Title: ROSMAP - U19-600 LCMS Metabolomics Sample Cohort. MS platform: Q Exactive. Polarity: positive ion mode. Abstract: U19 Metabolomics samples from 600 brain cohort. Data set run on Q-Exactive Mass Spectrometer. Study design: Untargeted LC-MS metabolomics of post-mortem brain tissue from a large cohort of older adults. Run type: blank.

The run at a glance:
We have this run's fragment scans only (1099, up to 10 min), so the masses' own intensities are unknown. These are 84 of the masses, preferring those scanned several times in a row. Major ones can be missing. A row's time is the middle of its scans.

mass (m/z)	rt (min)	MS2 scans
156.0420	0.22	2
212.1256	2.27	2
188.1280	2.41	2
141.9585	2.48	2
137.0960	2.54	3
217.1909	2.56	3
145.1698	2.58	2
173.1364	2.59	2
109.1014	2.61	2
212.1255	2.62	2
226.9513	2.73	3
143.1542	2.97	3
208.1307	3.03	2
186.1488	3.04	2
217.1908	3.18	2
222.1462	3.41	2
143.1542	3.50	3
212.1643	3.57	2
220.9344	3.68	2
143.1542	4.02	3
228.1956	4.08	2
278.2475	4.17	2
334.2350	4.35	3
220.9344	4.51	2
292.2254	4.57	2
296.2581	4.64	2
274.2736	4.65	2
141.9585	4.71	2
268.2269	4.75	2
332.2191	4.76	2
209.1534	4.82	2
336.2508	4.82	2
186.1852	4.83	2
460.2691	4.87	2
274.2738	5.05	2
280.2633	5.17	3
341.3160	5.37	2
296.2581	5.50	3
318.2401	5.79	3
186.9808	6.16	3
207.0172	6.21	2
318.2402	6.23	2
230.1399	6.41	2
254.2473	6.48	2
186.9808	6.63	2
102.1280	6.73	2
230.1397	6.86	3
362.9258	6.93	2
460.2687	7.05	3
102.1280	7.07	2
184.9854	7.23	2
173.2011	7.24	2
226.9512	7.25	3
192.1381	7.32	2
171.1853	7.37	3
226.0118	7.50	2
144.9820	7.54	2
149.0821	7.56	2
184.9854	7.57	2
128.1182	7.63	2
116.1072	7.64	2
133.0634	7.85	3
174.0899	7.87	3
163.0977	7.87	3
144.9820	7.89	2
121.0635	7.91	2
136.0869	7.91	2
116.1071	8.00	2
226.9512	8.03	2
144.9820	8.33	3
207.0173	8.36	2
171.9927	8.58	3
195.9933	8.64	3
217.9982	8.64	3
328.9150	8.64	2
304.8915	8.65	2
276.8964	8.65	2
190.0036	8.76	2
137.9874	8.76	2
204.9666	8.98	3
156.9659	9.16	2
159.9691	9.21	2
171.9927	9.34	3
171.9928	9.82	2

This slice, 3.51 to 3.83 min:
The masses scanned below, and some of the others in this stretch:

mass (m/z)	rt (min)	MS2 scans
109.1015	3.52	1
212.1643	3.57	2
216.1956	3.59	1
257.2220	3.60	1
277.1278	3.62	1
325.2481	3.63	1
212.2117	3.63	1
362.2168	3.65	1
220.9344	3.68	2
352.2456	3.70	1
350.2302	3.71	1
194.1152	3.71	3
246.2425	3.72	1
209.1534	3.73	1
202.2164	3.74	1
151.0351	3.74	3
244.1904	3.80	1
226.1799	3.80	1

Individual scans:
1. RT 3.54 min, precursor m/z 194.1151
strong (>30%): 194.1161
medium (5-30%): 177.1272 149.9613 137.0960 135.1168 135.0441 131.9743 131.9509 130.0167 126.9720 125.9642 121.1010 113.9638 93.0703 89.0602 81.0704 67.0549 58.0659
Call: Reads as inorganic or metal-containing ion. This scan alone may not settle the call. Estimated probability 0.78.

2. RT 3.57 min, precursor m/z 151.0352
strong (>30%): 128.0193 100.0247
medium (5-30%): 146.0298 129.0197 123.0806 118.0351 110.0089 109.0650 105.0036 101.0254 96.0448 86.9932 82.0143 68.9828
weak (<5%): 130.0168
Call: Probably not a sample metabolite as such: magnesium adduct ion, MgC5H7N2O2+. Estimated probability 0.79.

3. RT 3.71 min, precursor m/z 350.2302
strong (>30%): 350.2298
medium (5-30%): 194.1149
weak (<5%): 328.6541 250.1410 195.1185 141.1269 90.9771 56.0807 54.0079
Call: Likely formula C18H33NO4 ([M+Na]+, ion C18H33NNaO4+). Estimated probability 0.74.
Peaks: 141.1269 C9H17O+; 194.1149 C9H17NNaO2+; 250.1410 C12H21NNaO3+; 350.2298 C18H33NNaO4+ precursor

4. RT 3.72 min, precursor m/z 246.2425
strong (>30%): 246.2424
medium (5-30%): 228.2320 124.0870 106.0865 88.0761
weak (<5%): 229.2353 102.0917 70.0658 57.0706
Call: Composition C14H32NO2+; not identified further. Estimated probability 1.00. Likely class: Fatty Acyls.
Peaks: 57.0706 C4H9+; 228.2320 C14H30NO+; 246.2424 C14H32NO2+ precursor

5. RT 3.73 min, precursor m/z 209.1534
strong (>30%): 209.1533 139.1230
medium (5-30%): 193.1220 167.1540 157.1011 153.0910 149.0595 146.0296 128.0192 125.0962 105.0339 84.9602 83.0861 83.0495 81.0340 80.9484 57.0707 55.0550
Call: Composition C13H21O2+; not identified further. This scan alone may not settle the call.

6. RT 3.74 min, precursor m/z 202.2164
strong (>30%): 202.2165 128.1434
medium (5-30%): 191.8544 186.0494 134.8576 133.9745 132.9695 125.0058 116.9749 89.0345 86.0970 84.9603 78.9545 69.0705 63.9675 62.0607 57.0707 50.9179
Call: Likely formula C12H27NO ([M+H]+, ion C12H28NO+).

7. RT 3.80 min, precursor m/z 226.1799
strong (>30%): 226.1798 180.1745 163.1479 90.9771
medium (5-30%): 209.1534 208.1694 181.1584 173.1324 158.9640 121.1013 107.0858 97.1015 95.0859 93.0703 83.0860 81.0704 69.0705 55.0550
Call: Tentative composition C13H24NO2+. Estimated probability 0.88.
Peaks: 55.0550 C4H7+; 69.0705 C5H9+; 81.0704 C6H9+; 83.0860 C6H11+; 93.0703 C7H9+; 95.0859 C7H11+; 97.1015 C7H13+; 107.0858 C8H11+; 121.1013 C9H13+; 163.1479 C12H19+; 173.1324 C13H17+; 180.1745 C12H22N+; 181.1584 C12H21O+; 208.1694 C13H22NO+; 209.1534 C13H21O2+; 226.1798 C13H24NO2+ precursor

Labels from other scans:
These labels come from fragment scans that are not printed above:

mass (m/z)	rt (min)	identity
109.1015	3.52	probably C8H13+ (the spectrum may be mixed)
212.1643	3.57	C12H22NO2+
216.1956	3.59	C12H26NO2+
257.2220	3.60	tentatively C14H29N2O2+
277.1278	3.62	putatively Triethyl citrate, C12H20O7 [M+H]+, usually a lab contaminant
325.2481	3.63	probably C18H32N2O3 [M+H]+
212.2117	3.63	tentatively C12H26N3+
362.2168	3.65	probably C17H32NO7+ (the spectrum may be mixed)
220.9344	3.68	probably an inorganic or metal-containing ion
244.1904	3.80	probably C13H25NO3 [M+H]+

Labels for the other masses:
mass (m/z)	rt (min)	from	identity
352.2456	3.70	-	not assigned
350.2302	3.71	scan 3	probably C18H33NO4 [M+Na]+
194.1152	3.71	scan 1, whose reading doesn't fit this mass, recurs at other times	not assigned (perhaps background, or a peak's tail)
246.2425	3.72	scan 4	C14H32NO2+
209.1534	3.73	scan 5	probably C13H21O2+
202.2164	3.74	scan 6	probably C12H27NO [M+H]+
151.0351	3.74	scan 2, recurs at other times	probably a magnesium adduct ion (perhaps background, or a peak's tail)
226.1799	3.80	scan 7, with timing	probably [M+H-H2O]+ of the molecule that gives 244.1904 (C13H25NO3)

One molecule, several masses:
- At 3.80 min, 2 masses probably come from one molecule, C13H25NO3: 244.1904 [M+H]+ and 226.1799 [M+H-H2O]+.